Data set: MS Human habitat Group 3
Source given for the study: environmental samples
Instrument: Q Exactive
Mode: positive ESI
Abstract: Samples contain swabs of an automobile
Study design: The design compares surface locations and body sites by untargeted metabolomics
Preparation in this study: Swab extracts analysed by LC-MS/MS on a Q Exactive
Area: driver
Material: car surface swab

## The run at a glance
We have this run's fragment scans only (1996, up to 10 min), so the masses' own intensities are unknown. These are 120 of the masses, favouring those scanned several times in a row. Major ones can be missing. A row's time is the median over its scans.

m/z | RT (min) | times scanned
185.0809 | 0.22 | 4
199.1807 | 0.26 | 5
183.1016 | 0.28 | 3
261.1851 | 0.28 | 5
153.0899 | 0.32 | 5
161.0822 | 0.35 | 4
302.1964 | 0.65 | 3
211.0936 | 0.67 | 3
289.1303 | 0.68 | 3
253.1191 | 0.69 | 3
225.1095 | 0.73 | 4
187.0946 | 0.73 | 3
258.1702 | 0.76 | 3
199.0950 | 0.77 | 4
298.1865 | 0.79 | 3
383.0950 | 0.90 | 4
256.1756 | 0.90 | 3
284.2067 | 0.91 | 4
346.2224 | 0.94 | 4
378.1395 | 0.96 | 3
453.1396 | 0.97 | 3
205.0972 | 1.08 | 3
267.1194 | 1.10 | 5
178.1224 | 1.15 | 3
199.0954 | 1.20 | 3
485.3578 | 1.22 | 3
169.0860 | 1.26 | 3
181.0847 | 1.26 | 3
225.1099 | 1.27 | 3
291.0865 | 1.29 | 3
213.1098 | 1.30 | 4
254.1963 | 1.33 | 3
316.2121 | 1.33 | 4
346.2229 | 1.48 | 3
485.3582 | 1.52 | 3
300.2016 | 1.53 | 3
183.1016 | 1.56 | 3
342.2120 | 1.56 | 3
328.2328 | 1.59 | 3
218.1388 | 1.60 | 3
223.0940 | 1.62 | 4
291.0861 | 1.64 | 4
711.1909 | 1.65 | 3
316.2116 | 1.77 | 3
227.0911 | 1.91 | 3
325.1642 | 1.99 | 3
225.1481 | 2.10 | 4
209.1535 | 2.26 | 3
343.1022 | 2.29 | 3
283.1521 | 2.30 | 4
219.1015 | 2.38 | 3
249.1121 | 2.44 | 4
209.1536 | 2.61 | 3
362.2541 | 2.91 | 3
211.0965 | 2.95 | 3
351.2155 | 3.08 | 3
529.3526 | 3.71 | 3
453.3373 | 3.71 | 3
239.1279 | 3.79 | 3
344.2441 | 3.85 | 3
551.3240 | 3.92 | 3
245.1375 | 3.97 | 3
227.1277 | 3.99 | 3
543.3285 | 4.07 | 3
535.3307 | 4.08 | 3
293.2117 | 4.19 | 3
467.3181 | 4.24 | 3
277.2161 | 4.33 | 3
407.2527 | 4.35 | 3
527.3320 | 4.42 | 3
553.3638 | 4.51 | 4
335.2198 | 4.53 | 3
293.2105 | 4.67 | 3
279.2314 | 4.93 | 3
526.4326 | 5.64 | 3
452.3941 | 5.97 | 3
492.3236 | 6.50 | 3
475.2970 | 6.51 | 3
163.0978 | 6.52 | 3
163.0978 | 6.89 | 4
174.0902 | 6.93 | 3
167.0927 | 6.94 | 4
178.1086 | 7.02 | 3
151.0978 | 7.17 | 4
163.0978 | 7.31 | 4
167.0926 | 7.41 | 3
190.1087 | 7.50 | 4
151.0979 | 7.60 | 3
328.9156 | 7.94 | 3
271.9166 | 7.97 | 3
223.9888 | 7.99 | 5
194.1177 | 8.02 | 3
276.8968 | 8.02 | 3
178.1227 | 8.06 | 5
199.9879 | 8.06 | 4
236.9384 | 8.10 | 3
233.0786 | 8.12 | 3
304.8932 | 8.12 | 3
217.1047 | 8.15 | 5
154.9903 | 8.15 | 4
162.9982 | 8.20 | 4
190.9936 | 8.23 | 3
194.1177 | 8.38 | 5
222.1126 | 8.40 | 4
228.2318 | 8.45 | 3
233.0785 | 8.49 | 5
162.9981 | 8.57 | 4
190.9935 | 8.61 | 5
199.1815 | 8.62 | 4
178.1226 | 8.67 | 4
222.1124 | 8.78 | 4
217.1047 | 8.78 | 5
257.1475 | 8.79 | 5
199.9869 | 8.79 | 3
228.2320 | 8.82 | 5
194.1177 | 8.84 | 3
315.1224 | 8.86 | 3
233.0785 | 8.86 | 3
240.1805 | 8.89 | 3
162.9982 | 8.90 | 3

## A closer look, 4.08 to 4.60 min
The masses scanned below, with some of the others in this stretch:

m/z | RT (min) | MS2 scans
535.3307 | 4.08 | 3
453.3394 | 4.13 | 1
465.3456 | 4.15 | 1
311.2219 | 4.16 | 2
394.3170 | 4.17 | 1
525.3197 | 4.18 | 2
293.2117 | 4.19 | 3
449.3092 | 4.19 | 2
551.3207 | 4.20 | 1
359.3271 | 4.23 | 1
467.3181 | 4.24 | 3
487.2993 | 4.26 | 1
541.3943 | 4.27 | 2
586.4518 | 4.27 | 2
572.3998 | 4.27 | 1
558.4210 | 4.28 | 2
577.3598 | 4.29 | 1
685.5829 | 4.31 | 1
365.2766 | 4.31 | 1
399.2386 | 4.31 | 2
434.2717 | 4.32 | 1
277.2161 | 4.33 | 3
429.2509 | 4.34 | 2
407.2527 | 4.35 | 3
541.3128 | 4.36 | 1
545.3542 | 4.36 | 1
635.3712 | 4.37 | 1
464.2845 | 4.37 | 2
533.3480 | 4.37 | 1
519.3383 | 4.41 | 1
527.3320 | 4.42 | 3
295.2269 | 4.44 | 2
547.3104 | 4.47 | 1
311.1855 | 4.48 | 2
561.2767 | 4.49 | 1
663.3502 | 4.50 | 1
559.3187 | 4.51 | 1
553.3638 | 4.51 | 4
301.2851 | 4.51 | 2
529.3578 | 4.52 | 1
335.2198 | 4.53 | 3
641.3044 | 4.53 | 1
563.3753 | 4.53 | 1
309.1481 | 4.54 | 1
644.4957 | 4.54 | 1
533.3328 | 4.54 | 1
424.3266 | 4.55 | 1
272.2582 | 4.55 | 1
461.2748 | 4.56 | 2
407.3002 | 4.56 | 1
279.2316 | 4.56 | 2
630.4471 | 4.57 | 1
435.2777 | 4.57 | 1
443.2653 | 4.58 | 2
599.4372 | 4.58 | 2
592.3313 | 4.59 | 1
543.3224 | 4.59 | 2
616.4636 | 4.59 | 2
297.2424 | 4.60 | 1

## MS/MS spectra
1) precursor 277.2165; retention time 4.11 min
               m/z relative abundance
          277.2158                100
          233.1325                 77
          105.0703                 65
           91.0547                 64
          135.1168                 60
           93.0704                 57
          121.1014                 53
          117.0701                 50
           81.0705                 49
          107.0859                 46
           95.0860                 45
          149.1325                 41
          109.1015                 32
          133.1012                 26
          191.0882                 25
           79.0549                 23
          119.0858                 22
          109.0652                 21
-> By mass alone: 135.1168 C10H15+, 121.1014 C9H13+, 105.0703 C8H9+, 93.0704 C7H9+, 91.0547 C7H7+. Often a marker: 91.0547 (benzyl or tropylium); isomers are possible.

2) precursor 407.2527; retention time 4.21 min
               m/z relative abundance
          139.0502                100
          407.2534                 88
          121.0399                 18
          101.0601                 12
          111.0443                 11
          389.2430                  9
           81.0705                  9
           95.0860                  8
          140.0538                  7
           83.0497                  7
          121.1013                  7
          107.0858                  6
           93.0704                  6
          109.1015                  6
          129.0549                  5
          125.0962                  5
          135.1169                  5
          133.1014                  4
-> Tentative formulas, best first: C22H35N2O5+, score 0.63. The first would be C22H34N2O5 as [M+H]+. By mass alone: 139.0502 C6H7N2O2+, 111.0443 C6H7O2+, 101.0601 C5H9O2+, 95.0860 C7H11+, 81.0705 C6H9+.

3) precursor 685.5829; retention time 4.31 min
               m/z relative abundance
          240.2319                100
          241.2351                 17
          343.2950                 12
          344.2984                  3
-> The ion is C38H77N4O6+. (p = 0.97)

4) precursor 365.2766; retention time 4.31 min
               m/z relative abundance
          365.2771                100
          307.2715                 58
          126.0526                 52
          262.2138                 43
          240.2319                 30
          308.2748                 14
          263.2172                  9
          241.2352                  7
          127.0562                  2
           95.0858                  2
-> Lauramidopropyl betaine, CCCCCCCCCCCC(=O)NCCC[N+](C)(C)CC(=O)[O-] or a close isomer (C19H38N2O3, [M+Na]+). (p = 0.91)

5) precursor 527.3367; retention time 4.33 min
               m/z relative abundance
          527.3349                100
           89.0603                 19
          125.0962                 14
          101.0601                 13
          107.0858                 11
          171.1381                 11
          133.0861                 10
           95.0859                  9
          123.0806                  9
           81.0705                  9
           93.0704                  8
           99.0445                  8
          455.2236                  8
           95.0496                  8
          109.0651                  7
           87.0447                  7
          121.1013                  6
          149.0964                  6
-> Likely formula C30H48O6 ([M+Na]+, ion C30H48NaO6+). This scan alone may not settle the call. (p = 0.74)

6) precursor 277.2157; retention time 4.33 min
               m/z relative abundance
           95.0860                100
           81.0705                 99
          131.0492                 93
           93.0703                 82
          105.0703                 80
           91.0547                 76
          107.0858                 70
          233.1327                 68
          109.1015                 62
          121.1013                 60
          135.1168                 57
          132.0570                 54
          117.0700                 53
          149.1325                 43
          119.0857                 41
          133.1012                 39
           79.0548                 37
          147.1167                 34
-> [M+H-H2O]+ of C18H30O3. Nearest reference: FA 18:3;O; the fit is partial.

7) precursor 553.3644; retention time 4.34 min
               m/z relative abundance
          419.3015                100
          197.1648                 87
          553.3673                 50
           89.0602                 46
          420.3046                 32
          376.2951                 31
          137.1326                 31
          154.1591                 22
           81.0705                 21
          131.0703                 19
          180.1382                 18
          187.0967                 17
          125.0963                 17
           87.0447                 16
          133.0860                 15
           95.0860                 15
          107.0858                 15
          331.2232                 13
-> By mass alone: 154.1591 C10H20N+, 137.1326 C10H17+, 89.0602 C4H9O2+, 87.0447 C4H7O2+, 81.0705 C6H9+. Often a marker: 89.0602 (polyethylene glycol unit); isomers are possible.

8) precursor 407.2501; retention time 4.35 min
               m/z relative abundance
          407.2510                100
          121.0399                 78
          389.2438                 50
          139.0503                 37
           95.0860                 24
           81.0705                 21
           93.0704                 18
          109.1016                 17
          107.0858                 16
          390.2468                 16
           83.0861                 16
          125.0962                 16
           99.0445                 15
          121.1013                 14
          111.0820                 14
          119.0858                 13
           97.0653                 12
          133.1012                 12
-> By mass alone: 139.0503 C6H7N2O2+, 109.1016 C8H13+, 95.0860 C7H11+, 93.0704 C7H9+, 81.0705 C6H9+.

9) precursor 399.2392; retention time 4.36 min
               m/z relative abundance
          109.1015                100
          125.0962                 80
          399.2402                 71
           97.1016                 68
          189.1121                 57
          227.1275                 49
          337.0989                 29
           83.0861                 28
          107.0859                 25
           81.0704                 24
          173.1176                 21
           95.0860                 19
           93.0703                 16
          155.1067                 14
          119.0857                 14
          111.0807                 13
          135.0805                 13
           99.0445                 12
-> Likely formula C21H34O7 ([M+H]+, ion C21H35O7+). (p = 0.72)

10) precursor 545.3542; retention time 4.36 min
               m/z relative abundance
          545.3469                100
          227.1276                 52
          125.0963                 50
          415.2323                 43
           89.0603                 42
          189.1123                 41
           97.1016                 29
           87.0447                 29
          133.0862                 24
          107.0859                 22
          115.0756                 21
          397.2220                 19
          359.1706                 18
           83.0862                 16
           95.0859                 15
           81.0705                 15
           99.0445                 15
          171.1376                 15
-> Tentative formulas, best first: C26H49N4O8+, score 0.15. By mass alone: 115.0756 C6H11O2+, 107.0859 C8H11+, 97.1016 C7H13+, 89.0603 C4H9O2+, 87.0447 C4H7O2+. Often a marker: 89.0603 (polyethylene glycol unit); isomers are possible.

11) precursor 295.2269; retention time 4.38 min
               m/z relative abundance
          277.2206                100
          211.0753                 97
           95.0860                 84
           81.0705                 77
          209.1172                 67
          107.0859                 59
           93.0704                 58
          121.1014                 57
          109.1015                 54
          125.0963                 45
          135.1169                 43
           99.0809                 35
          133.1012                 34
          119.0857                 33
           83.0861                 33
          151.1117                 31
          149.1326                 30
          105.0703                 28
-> Likely formula C18H30O3 ([M+H]+, ion C18H31O3+). (p = 0.97)

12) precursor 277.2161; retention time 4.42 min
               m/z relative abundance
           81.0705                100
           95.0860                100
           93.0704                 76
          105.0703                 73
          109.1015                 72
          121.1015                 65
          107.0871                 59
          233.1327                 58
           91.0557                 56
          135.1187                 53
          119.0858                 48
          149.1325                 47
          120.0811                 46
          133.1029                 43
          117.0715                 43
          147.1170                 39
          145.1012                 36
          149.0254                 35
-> Tentative formulas, best first: C18H29O2+, score 0.31. By mass alone: 109.1015 C8H13+, 105.0703 C8H9+, 95.0860 C7H11+, 93.0704 C7H9+, 81.0705 C6H9+.

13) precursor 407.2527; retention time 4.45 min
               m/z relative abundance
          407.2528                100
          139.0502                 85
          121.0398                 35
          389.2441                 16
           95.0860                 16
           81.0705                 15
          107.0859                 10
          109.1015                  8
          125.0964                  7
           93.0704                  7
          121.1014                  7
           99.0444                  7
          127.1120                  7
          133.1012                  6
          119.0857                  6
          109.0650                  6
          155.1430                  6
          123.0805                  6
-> Likely formula C22H34N2O5 ([M+H]+, ion C22H35N2O5+). This scan alone may not settle the call. (p = 0.71).
Structure candidates for C22H34N2O5 [M+H]+, most likely first:
- O=C(O)CCCCCCCCCCCCCCC(=O)Nc1ncccc1C(=O)O (in silico) 0.11
- none of these 0.89

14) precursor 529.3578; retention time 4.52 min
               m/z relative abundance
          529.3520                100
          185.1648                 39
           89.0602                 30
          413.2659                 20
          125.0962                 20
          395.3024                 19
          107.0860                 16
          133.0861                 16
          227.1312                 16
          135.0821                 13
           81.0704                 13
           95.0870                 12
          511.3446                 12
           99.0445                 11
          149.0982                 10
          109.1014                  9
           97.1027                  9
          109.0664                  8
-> By mass alone: 109.1014 C8H13+, 107.0860 C8H11+, 99.0445 C5H7O2+, 89.0602 C4H9O2+, 81.0704 C6H9+. Often a marker: 89.0602 (polyethylene glycol unit); isomers are possible.

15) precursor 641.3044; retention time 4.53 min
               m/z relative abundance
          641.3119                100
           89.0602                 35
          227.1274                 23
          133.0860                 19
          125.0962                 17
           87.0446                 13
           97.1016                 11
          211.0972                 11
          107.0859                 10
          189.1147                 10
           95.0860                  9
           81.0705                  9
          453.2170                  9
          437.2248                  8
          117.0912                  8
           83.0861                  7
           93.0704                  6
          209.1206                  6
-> By mass alone: 107.0859 C8H11+, 97.1016 C7H13+, 95.0860 C7H11+, 89.0602 C4H9O2+, 87.0446 C4H7O2+. Often a marker: 89.0602 (polyethylene glycol unit); isomers are possible.

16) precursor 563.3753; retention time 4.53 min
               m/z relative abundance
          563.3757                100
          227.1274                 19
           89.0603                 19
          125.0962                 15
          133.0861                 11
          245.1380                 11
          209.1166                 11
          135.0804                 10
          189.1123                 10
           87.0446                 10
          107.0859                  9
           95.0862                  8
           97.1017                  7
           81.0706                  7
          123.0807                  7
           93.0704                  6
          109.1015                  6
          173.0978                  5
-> By mass alone: 107.0859 C8H11+, 97.1017 C7H13+, 95.0862 C7H11+, 89.0603 C4H9O2+, 87.0446 C4H7O2+. Often a marker: 89.0603 (polyethylene glycol unit); isomers are possible.

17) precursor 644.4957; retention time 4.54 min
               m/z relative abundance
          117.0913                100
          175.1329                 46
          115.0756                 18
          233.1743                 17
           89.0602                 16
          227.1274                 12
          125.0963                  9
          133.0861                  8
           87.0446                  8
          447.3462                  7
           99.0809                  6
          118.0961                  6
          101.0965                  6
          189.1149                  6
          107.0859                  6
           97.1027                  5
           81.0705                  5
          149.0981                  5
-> By mass alone: 117.0913 C6H13O2+, 115.0756 C6H11O2+, 99.0809 C6H11O+, 89.0602 C4H9O2+, 87.0446 C4H7O2+. Often a marker: 89.0602 (polyethylene glycol unit); isomers are possible.

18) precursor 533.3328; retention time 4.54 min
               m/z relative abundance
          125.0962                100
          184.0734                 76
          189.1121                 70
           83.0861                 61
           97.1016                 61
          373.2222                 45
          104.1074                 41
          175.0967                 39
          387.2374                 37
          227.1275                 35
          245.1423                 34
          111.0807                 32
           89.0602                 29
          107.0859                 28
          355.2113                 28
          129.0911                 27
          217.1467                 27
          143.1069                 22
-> Tentative formulas, best first: C28H45N4O6+, score 0.25; C26H50N2O7P+, score 0.12. By mass alone: 111.0807 C7H11O+, 104.1074 C5H14NO+, 97.1016 C7H13+, 89.0602 C4H9O2+, 83.0861 C6H11+. Often a marker: 104.1074 (choline), 89.0602 (polyethylene glycol unit); isomers are possible.

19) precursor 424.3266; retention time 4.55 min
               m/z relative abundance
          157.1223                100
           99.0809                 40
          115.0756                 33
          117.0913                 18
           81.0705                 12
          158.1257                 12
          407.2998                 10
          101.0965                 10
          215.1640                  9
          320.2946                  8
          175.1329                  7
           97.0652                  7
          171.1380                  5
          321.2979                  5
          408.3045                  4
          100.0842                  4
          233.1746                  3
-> [M+NH4]+ of C21H42O7; best candidate, uncertain: C=CCOCC(C)OCC(C)OCC(C)OCC(C)OCC(C)OCC(C)O. (p = 0.61). Likely class: Organooxygen compounds.
Structure candidates for C21H42O7 [M+NH4]+, most likely first:
- C=CCOCC(C)OCC(C)OCC(C)OCC(C)OCC(C)OCC(C)O 0.61
- none of these 0.39

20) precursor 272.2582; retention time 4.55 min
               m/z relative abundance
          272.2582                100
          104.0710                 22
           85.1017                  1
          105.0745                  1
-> Likely 2-(Dodecyldimethylammonio)acetate, CCCCCCCCCCCC[N+](C)(C)CC(=O)[O-] or a close isomer (C16H33NO2, [M+H]+). (p = 0.79)

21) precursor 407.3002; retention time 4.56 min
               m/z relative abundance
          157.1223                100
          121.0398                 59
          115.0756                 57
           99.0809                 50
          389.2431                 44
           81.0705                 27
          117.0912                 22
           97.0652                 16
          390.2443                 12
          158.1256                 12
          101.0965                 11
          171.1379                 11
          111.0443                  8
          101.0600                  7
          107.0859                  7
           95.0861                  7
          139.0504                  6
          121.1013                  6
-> Elutes with scan 19, and the two masses fit one molecule, C21H42O7, as [M+NH4]+ there and [M+H]+ here. So this ion is probably C21H43O7+.

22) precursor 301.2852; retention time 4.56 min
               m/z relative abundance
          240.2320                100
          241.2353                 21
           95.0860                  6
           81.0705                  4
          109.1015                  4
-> Likely formula C17H36N2O2 ([M+H]+, ion C17H37N2O2+). (p = 0.89).
Structure candidates for C17H36N2O2 [M+H]+, most likely first:
- lauramidopropyl dimethylamine oxide, CCCCCCCCCCCC(=O)NCCC[N+](C)(C)[O-] 0.28
- none of these 0.72

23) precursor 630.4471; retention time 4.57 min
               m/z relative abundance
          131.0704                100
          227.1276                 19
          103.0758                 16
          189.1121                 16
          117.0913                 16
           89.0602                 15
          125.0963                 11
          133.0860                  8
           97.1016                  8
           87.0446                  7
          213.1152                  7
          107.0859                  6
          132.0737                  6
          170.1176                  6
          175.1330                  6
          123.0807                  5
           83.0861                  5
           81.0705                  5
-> Tentative formulas, best first: C34H65NO7P+, score 0.17; C32H66NNaO7P+, score 0.12. By mass alone: 117.0913 C6H13O2+, 103.0758 C5H11O2+, 97.1016 C7H13+, 89.0602 C4H9O2+, 87.0446 C4H7O2+.

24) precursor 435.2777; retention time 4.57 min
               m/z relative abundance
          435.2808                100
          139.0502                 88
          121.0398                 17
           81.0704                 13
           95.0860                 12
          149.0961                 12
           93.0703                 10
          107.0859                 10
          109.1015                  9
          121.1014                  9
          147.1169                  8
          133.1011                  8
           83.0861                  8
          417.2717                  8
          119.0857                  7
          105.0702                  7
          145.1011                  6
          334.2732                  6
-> By mass alone: 139.0502 C6H7N2O2+, 107.0859 C8H11+, 95.0860 C7H11+, 93.0703 C7H9+, 81.0704 C6H9+.

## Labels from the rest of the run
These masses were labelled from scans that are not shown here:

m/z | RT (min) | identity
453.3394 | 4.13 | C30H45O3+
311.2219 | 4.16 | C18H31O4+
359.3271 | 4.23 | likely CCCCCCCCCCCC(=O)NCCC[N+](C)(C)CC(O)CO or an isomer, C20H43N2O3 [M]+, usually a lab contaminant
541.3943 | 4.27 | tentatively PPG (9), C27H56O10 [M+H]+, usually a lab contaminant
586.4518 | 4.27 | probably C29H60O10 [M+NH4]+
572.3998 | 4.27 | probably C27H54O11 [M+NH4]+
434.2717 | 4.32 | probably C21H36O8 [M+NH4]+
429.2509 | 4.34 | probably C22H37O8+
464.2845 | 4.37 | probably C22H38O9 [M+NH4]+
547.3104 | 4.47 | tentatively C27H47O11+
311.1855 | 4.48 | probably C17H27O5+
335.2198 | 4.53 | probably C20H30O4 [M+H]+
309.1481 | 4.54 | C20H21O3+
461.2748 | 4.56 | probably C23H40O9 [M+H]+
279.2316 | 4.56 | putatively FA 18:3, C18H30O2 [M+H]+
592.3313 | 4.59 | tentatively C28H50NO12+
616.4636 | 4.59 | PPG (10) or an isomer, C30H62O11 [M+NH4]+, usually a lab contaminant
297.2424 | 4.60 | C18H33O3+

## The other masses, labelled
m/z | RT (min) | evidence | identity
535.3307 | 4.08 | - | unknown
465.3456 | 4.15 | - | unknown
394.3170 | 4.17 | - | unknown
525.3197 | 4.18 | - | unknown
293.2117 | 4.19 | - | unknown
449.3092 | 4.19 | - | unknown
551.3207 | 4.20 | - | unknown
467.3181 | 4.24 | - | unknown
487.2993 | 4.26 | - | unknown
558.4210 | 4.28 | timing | probably [M+NH4]+ of the molecule that gives 541.3943 (tentatively PPG (9)), usually a lab contaminant
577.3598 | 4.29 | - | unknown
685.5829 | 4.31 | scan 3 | C38H77N4O6+
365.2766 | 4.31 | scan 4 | Lauramidopropyl betaine or an isomer, C19H38N2O3 [M+Na]+, usually a lab contaminant
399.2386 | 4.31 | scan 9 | probably C21H34O7 [M+H]+
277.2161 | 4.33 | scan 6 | tentatively FA 18:3;O or an isomer, C18H30O3 [M+H-H2O]+
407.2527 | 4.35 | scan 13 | probably C22H34N2O5 [M+H]+
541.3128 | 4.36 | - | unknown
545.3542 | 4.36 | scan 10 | unknown
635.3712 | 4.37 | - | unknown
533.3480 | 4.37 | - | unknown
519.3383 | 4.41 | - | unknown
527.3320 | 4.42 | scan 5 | probably C30H48O6 [M+Na]+
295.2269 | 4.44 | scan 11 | probably C18H30O3 [M+H]+
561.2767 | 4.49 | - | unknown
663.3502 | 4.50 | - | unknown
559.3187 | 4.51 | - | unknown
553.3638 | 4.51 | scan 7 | unknown
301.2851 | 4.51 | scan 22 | probably C17H36N2O2 [M+H]+
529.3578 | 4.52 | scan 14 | unknown
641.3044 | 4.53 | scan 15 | unknown
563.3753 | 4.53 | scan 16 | unknown
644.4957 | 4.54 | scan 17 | unknown
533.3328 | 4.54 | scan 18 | unknown
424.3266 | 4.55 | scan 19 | tentatively C=CCOCC(C)OCC(C)OCC(C)OCC(C)OCC(C)OCC(C)O, C21H42O7 [M+NH4]+, usually a lab contaminant
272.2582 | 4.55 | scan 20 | likely 2-(Dodecyldimethylammonio)acetate or an isomer, C16H33NO2 [M+H]+, usually a lab contaminant
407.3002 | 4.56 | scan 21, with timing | probably [M+H]+ of the molecule that gives 424.3266 (tentatively C=CCOCC(C)OCC(C)OCC(C)OCC(C)OCC(C)OCC(C)O), usually a lab contaminant
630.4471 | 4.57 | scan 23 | unknown
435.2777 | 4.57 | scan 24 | unknown
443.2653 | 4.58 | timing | probably [M+H-H2O]+ of the molecule that gives 461.2748 (C23H40O9)
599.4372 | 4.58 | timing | probably [M+H]+ of the molecule that gives 616.4636 (PPG (10) or an isomer), usually a lab contaminant
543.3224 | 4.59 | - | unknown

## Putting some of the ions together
- At 4.27 min, 2 masses probably come from one molecule, tentatively PPG (9) (C27H56O10), usually a lab contaminant: 541.3943 [M+H]+ and 558.4210 [M+NH4]+.
- At 4.55 min, 2 masses probably come from one molecule, tentatively C=CCOCC(C)OCC(C)OCC(C)OCC(C)OCC(C)OCC(C)O (C21H42O7), usually a lab contaminant: 424.3266 [M+NH4]+ and 407.3002 [M+H]+.
- At 4.56 min, 2 masses probably come from one molecule, C23H40O9: 461.2748 [M+H]+ and 443.2653 [M+H-H2O]+.
- At 4.59 min, 2 masses probably come from one molecule, PPG (10) or an isomer (C30H62O11), usually a lab contaminant: 616.4636 [M+NH4]+ and 599.4372 [M+H]+.